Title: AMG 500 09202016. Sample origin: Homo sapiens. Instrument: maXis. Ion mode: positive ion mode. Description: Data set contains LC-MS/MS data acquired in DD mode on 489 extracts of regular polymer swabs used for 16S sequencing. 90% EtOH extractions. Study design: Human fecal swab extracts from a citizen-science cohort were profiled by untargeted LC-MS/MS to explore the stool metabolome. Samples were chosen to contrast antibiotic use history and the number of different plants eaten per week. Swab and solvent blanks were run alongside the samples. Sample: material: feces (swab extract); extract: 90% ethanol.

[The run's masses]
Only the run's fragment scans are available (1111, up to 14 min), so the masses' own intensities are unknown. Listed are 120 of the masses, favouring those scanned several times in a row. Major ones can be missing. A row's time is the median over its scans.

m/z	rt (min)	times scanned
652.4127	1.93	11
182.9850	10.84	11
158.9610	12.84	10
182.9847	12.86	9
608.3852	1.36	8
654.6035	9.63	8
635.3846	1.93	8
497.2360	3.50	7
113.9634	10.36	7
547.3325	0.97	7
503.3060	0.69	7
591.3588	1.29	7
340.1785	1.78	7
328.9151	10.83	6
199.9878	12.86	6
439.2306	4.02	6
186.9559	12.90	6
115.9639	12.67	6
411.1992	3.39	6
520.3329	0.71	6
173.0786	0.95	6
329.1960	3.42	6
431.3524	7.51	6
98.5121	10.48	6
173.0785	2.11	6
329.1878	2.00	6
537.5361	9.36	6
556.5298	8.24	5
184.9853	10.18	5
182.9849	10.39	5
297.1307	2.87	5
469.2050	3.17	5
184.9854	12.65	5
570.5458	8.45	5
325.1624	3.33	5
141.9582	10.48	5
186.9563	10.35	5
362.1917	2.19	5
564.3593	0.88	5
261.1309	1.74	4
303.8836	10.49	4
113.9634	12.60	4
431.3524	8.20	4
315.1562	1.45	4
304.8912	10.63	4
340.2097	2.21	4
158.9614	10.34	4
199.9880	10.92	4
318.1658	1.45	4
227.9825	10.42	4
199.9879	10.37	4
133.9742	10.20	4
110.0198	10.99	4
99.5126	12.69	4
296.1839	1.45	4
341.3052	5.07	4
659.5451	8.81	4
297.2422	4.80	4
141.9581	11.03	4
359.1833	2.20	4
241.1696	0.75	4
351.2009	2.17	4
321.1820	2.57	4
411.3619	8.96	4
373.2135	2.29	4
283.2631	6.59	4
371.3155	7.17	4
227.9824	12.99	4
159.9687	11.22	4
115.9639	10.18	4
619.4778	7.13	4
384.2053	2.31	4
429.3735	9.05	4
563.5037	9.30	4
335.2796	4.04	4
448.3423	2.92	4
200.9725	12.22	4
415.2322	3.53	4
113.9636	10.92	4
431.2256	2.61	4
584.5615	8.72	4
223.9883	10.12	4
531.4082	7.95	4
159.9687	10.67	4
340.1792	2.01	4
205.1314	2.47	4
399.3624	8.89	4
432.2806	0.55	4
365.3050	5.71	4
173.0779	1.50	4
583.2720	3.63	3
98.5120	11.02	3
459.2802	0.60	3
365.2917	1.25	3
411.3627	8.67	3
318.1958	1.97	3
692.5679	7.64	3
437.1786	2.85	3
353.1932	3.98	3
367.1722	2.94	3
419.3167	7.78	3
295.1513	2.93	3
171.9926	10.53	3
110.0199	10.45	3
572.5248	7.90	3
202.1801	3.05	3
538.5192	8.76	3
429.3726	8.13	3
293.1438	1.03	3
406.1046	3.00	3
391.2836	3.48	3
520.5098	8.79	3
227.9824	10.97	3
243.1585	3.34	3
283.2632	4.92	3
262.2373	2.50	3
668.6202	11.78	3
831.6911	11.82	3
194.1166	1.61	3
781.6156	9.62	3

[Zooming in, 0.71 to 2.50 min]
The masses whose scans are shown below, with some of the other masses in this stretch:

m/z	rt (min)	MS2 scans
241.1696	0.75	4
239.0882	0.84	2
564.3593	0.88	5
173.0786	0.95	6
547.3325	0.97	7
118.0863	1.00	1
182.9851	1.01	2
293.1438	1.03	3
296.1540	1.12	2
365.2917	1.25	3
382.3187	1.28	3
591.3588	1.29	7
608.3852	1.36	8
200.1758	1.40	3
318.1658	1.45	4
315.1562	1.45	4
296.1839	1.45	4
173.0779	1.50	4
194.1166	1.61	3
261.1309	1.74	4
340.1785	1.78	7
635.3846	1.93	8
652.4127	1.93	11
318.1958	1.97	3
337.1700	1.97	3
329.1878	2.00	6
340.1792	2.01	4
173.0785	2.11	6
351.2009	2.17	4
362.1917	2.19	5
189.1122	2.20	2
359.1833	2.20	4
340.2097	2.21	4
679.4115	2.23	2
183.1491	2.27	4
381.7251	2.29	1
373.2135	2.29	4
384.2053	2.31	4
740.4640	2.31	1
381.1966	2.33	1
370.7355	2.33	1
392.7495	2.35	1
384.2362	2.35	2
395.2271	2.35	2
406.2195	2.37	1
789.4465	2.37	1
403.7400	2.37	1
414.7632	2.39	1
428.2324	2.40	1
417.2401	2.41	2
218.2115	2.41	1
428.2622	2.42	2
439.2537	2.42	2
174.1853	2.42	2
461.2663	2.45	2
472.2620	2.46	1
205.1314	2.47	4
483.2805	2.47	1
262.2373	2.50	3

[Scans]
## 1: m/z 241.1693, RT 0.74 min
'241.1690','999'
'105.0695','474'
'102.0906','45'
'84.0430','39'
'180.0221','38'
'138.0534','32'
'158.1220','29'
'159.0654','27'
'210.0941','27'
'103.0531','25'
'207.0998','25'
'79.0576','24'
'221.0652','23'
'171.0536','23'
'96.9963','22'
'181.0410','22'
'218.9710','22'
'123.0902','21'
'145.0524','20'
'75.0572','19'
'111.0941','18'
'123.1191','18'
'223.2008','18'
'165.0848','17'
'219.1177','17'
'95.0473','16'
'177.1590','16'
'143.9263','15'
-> Composition C16H21N2+; not identified further. Estimated probability 0.94. Class: Benzene and substituted derivatives.
Annotated peaks:
  241.1690 C16H21N2+ (precursor)
  105.0695 C8H9+
  103.0531 C8H7+

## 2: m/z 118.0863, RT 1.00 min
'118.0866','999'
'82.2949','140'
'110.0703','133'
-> Ion formula probably C5H12NO2+. May be an in-source fragment.

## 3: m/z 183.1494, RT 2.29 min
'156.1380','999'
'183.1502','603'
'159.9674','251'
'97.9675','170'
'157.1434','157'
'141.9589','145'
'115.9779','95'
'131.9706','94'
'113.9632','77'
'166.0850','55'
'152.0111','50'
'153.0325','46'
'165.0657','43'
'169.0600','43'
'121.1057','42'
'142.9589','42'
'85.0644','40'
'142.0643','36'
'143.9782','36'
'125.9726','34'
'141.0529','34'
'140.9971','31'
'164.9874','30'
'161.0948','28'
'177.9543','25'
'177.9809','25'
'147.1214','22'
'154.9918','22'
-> Ion formula probably C10H19N2O+. Estimated probability 0.59.
Annotated peaks:
  183.1502 C10H19N2O+ (precursor)
  156.1380 C9H18NO+
  85.0644 C5H9O+

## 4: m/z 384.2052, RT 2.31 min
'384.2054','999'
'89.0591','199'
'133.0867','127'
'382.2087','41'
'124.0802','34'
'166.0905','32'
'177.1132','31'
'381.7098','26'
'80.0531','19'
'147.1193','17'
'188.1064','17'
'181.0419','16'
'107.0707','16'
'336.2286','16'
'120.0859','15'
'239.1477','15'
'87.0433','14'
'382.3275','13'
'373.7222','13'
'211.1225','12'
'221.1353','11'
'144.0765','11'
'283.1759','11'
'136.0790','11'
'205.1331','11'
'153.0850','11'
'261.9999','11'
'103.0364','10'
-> Fragments with one fitting formula: 144.0765 C5H10N3O2+, 107.0707 C4H11O3+, 89.0591 C4H9O2+, 87.0433 C4H7O2+. Often a marker: 89.0591 (polyethylene glycol unit); isomers are possible.

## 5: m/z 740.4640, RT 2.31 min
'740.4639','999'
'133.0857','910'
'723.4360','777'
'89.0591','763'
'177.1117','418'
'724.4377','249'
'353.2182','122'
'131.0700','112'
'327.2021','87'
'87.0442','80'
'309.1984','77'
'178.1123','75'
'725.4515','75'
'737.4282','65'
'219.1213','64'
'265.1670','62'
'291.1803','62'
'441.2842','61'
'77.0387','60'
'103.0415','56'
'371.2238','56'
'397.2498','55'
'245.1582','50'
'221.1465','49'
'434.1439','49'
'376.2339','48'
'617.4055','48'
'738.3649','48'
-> [M+NH4]+ of C32H66O17; best candidate, uncertain: HO-PEG16-OH, OCCOCCOCCOCCOCCOCCOCCOCCOCCOCCOCCOCCOCCOCCOCCOCCO. Estimated probability 0.65. Class: Organooxygen compounds.
Candidates for C32H66O17 [M+NH4]+, with the chance of each:
  HO-PEG16-OH, OCCOCCOCCOCCOCCOCCOCCOCCOCCOCCOCCOCCOCCOCCOCCOCCO: 65%
  something else: 35%
Annotated peaks:
  740.4639 C32H70NO17+ (precursor)
  723.4360 C32H67O17+
  376.2339 C18H34NO7+
  353.2182 C19H31NO5+•
  327.2021 C14H31O8+
  291.1803 C14H27O6+
  219.1213 C10H19O5+
  177.1117 C8H17O4+
  133.0857 C6H13O3+
  131.0700 C6H11O3+
  89.0591 C4H9O2+
  87.0442 C4H7O2+
  77.0387 C6H5+

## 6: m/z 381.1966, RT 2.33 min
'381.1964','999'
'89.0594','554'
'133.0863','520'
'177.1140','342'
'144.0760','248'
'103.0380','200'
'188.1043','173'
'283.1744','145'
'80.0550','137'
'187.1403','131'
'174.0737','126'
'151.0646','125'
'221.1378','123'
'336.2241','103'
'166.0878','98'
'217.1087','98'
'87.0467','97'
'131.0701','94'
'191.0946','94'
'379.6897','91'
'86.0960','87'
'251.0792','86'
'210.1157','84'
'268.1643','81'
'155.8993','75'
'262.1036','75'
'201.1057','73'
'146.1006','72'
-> Fragments with one fitting formula: 144.0760 C5H10N3O2+, 133.0863 C6H13O3+, 131.0701 C6H11O3+, 103.0380 C4H7O3+, 89.0594 C4H9O2+, 86.0960 C5H12N+. Often a marker: 133.0863 (polyethylene glycol unit), 89.0594 (polyethylene glycol unit), 86.0960 (leucine or isoleucine immonium); isomers are possible.

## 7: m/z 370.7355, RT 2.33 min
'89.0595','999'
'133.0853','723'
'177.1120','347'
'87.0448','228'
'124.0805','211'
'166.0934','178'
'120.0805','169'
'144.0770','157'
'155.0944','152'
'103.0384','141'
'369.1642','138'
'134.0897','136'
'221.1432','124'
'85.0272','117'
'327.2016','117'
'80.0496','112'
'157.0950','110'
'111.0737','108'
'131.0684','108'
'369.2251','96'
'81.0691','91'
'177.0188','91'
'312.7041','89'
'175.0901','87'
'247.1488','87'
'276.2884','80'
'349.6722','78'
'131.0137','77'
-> Fragments with one fitting formula: 120.0805 C8H10N+, 103.0384 C4H7O3+, 89.0595 C4H9O2+, 81.0691 C6H9+, 80.0496 C5H6N+. Often a marker: 120.0805 (phenylalanine immonium), 89.0595 (polyethylene glycol unit); isomers are possible.

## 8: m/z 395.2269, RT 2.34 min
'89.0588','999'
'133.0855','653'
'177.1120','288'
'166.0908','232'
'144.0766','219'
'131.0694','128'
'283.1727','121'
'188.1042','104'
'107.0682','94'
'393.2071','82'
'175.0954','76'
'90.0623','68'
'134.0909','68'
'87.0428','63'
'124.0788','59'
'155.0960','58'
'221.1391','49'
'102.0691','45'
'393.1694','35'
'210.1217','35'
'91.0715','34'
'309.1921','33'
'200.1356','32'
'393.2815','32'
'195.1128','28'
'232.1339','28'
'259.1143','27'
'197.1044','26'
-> Probably not a sample metabolite as such: magnesium adduct ion, MgC18H33N3O5+. Estimated probability 0.52.

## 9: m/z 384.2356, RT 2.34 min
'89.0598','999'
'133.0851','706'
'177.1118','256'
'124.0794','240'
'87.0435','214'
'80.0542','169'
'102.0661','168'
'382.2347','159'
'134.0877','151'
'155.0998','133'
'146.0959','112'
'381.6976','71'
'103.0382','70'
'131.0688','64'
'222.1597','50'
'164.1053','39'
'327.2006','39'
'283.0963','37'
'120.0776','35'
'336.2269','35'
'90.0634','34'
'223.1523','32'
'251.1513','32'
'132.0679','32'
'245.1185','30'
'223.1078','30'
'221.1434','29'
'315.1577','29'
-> Fragments with one fitting formula: 146.0959 C10H12N+, 103.0382 C4H7O3+, 102.0661 C3H8N3O+, 89.0598 C4H9O2+, 87.0435 C4H7O2+. Often a marker: 89.0598 (polyethylene glycol unit); isomers are possible.

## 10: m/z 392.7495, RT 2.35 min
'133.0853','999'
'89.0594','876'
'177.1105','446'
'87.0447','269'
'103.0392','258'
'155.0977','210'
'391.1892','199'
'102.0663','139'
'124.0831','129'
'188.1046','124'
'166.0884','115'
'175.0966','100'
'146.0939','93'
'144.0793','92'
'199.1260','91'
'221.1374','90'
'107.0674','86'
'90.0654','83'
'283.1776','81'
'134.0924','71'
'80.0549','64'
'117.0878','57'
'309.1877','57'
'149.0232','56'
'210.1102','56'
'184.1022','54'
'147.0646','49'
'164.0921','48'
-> Fragments with one fitting formula: 103.0392 C4H7O3+, 89.0594 C4H9O2+. Often a marker: 89.0594 (polyethylene glycol unit); isomers are possible.

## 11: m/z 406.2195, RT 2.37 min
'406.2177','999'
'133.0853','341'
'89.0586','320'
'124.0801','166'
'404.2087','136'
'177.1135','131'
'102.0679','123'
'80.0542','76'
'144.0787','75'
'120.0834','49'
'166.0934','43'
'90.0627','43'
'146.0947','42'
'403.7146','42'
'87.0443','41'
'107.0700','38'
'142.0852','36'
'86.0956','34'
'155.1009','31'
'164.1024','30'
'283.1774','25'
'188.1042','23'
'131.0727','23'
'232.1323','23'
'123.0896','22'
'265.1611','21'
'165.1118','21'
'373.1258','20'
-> Ion formula probably C20H33NNaO6+. This ion alone may not settle the call. Estimated probability 0.88.
Annotated peaks:
  406.2177 C20H33NNaO6+ (precursor)
  232.1323 C14H18NO2+
  188.1042 C10H15NNaO+
  177.1135 C11H15NO+•
  165.1118 C7H17O4+
  146.0947 C8H13NNa+
  144.0787 C8H11NNa+
  142.0852 C7H12NO2+
  133.0853 C6H13O3+
  107.0700 C4H11O3+
  89.0586 C4H9O2+
  87.0443 C4H7O2+
  86.0956 C5H12N+

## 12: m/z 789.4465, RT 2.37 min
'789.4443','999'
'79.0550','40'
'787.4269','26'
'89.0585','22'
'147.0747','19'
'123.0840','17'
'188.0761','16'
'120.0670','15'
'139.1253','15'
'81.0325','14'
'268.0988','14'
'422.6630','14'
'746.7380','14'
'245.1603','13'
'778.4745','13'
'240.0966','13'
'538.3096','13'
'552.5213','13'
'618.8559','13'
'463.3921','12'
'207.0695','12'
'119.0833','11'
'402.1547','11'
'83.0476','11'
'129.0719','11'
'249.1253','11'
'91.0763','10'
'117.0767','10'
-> Ion formula probably C34H70NaO18+. This ion alone may not settle the call.

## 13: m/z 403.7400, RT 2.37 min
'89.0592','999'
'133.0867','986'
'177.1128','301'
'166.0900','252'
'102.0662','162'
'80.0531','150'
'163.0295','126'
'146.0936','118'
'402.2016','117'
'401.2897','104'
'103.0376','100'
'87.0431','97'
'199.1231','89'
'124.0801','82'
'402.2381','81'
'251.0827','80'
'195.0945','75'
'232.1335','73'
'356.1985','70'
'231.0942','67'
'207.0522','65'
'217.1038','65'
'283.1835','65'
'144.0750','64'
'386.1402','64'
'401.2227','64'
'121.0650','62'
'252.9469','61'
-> Fragments with one fitting formula: 121.0650 C8H9O+, 102.0662 C3H8N3O+, 89.0592 C4H9O2+. Often a marker: 89.0592 (polyethylene glycol unit); isomers are possible.

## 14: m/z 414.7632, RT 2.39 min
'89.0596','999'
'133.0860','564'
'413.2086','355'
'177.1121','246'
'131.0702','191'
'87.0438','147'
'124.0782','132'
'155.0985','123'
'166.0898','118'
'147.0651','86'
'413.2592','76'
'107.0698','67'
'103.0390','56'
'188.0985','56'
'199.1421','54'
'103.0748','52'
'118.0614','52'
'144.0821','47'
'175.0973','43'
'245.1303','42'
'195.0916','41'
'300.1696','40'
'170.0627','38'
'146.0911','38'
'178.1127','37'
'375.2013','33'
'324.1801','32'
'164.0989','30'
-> Fragments with one fitting formula: 147.0651 C6H11O4+, 133.0860 C6H13O3+, 131.0702 C6H11O3+, 107.0698 C4H11O3+, 103.0390 C4H7O3+, 89.0596 C4H9O2+, 87.0438 C4H7O2+. Often a marker: 133.0860 (polyethylene glycol unit), 89.0596 (polyethylene glycol unit); isomers are possible.

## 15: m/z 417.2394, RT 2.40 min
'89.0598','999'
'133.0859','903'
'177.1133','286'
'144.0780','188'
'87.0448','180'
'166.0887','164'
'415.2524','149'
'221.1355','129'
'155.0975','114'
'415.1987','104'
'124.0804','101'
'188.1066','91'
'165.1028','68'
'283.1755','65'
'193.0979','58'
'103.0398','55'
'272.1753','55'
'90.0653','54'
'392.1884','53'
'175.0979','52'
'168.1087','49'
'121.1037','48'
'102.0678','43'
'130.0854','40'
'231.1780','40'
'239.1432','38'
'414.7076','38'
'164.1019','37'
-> Fragments with one fitting formula: 133.0859 C6H13O3+, 89.0598 C4H9O2+. Often a marker: 133.0859 (polyethylene glycol unit), 89.0598 (polyethylene glycol unit); isomers are possible.

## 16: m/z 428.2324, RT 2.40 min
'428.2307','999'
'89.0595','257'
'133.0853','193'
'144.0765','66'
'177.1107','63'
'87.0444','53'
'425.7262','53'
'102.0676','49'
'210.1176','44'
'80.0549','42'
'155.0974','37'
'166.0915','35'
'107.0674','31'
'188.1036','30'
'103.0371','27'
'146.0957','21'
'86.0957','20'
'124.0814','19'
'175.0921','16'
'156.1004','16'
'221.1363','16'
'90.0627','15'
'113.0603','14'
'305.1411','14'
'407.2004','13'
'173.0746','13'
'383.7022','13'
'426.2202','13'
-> Fragments with one fitting formula: 146.0957 C10H12N+, 144.0765 C5H10N3O2+, 89.0595 C4H9O2+, 87.0444 C4H7O2+, 86.0957 C5H12N+. Often a marker: 89.0595 (polyethylene glycol unit); isomers are possible.

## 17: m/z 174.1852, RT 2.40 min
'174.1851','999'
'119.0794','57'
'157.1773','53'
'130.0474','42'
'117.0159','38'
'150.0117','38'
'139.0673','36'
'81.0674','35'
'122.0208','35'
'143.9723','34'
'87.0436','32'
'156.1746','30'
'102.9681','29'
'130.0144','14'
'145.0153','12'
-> Likely formula C10H23NO ([M+H]+, ion C10H24NO+).

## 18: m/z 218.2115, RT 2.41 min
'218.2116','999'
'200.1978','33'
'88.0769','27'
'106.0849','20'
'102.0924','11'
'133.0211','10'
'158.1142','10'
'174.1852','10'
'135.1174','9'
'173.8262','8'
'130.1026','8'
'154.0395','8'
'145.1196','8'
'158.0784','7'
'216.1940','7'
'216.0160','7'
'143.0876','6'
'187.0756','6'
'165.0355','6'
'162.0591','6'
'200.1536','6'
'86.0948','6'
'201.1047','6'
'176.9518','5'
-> Likely formula C12H27NO2 ([M+H]+, ion C12H28NO2+).

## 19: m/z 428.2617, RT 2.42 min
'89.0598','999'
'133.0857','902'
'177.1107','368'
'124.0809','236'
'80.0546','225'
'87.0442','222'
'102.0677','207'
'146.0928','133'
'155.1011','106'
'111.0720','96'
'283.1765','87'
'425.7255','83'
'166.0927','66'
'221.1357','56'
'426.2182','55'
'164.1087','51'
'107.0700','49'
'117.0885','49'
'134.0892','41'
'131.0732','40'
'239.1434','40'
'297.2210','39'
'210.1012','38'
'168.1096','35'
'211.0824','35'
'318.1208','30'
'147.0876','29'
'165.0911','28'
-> Fragments with one fitting formula: 133.0857 C6H13O3+, 89.0598 C4H9O2+, 87.0442 C4H7O2+. Often a marker: 133.0857 (polyethylene glycol unit), 89.0598 (polyethylene glycol unit); isomers are possible.

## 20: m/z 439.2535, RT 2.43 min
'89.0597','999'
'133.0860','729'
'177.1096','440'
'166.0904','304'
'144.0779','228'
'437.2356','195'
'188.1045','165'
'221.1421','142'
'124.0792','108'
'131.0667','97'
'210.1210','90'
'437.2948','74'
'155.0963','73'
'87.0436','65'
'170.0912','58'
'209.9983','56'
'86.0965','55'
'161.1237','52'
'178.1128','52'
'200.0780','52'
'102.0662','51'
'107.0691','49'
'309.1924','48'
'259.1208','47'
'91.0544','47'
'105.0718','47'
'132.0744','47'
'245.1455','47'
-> Fragments with one fitting formula: 133.0860 C6H13O3+, 102.0662 C3H8N3O+, 89.0597 C4H9O2+, 87.0436 C4H7O2+, 86.0965 C5H12N+. Often a marker: 133.0860 (polyethylene glycol unit), 89.0597 (polyethylene glycol unit); isomers are possible.

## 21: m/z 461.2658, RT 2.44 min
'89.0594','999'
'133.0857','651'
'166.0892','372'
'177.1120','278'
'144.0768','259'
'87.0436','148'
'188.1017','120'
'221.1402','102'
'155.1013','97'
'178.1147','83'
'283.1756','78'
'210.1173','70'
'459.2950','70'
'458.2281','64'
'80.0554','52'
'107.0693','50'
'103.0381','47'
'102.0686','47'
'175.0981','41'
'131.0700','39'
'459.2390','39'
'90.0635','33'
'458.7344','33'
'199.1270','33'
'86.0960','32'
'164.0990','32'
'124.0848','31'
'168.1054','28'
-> Fragments with one fitting formula: 133.0857 C6H13O3+, 89.0594 C4H9O2+, 87.0436 C4H7O2+. Often a marker: 133.0857 (polyethylene glycol unit), 89.0594 (polyethylene glycol unit); isomers are possible.

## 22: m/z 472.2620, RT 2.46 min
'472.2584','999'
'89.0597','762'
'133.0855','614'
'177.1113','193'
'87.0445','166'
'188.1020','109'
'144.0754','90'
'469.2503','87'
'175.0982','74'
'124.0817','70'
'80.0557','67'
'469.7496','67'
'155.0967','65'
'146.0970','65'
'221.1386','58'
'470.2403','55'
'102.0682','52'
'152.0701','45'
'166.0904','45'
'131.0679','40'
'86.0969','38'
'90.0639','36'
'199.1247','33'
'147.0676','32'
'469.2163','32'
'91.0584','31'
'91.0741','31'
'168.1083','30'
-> Fragments with one fitting formula: 152.0701 C8H10NO2+, 133.0855 C6H13O3+, 89.0597 C4H9O2+, 87.0445 C4H7O2+, 86.0969 C5H12N+. Often a marker: 133.0855 (polyethylene glycol unit), 89.0597 (polyethylene glycol unit); isomers are possible.

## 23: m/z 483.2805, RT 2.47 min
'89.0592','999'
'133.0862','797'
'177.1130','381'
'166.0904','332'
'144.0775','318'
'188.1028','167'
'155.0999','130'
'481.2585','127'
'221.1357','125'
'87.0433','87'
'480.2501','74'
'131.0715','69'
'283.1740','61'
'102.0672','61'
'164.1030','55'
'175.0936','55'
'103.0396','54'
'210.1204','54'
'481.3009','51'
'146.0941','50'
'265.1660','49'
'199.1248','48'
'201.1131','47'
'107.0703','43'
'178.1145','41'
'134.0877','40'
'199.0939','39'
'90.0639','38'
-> Fragments with one fitting formula: 133.0862 C6H13O3+, 89.0592 C4H9O2+, 87.0433 C4H7O2+. Often a marker: 133.0862 (polyethylene glycol unit), 89.0592 (polyethylene glycol unit); isomers are possible.

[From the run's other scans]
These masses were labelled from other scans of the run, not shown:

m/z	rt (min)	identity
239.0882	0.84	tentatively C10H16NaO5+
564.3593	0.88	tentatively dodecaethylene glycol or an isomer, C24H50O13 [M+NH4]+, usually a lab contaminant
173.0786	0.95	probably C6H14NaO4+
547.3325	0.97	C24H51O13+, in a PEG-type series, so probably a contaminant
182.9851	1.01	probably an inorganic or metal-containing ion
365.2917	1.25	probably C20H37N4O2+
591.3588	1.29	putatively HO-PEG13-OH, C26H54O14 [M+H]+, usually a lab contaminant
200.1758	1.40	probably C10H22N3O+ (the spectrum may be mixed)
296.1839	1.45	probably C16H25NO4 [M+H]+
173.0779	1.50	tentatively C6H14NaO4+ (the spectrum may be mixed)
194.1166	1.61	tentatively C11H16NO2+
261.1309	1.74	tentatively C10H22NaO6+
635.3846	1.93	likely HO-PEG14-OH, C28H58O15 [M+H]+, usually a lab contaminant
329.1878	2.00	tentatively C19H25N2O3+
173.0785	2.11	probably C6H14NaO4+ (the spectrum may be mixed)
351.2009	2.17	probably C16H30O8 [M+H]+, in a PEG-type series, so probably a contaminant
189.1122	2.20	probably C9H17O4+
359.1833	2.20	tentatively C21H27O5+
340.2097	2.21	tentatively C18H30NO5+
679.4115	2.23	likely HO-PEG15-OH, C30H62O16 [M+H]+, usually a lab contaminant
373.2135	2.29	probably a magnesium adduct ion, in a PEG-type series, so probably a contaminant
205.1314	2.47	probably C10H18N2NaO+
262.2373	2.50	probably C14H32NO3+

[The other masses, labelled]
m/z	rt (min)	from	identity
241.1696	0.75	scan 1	C16H21N2+
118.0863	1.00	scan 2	tentatively C5H12NO2+
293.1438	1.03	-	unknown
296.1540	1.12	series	probably a PEG-type polymer or detergent, one of a series with steps of C2H4O
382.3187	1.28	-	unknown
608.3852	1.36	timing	probably [M+NH4]+ of the molecule that gives 591.3588 (putatively HO-PEG13-OH), usually a lab contaminant
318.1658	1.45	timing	probably [M+Na]+ of the molecule that gives 296.1839 (C16H25NO4)
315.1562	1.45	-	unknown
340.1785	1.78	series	probably a PEG-type polymer or detergent, one of a series with steps of C2H4O
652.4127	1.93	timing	probably [M+NH4]+ of the molecule that gives 635.3846 (likely HO-PEG14-OH), usually a lab contaminant
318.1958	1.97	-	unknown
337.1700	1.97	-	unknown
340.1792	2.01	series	probably a PEG-type polymer or detergent, one of a series with steps of C2H4O
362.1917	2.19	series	probably a PEG-type polymer or detergent, one of a series with steps of C2H4O
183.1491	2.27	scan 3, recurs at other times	tentatively C10H19N2O+ (perhaps background, or a peak's tail)
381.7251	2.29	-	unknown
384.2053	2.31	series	probably a PEG-type polymer or detergent, one of a series with steps of C2H4O
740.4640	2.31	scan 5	tentatively HO-PEG16-OH, C32H66O17 [M+NH4]+, usually a lab contaminant
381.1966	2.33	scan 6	unknown
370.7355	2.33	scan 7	unknown
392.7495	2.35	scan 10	unknown
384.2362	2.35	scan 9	unknown
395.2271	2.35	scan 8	probably a magnesium adduct ion, in a PEG-type series, so probably a contaminant
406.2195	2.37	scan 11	tentatively C20H33NNaO6+, in a PEG-type series, so probably a contaminant
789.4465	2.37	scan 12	tentatively C34H70NaO18+
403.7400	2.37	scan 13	unknown
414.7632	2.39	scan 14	unknown
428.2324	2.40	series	probably a PEG-type polymer or detergent, one of a series with steps of C2H4O
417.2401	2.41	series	probably a PEG-type polymer or detergent, one of a series with steps of C2H4O
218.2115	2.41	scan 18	probably C12H27NO2 [M+H]+
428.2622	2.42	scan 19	unknown
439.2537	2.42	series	probably a PEG-type polymer or detergent, one of a series with steps of C2H4O
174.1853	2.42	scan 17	probably C10H23NO [M+H]+
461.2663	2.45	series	probably a PEG-type polymer or detergent, one of a series with steps of C2H4O
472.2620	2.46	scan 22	unknown
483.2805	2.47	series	probably a PEG-type polymer or detergent, one of a series with steps of C2H4O

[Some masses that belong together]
- At 1.29 min, 2 masses probably come from one molecule, putatively HO-PEG13-OH (C26H54O14), usually a lab contaminant: 591.3588 [M+H]+ and 608.3852 [M+NH4]+.
- At 1.45 min, 2 masses probably come from one molecule, C16H25NO4: 296.1839 [M+H]+ and 318.1658 [M+Na]+.
- At 1.93 min, 2 masses probably come from one molecule, likely HO-PEG14-OH (C28H58O15), usually a lab contaminant: 635.3846 [M+H]+ and 652.4127 [M+NH4]+.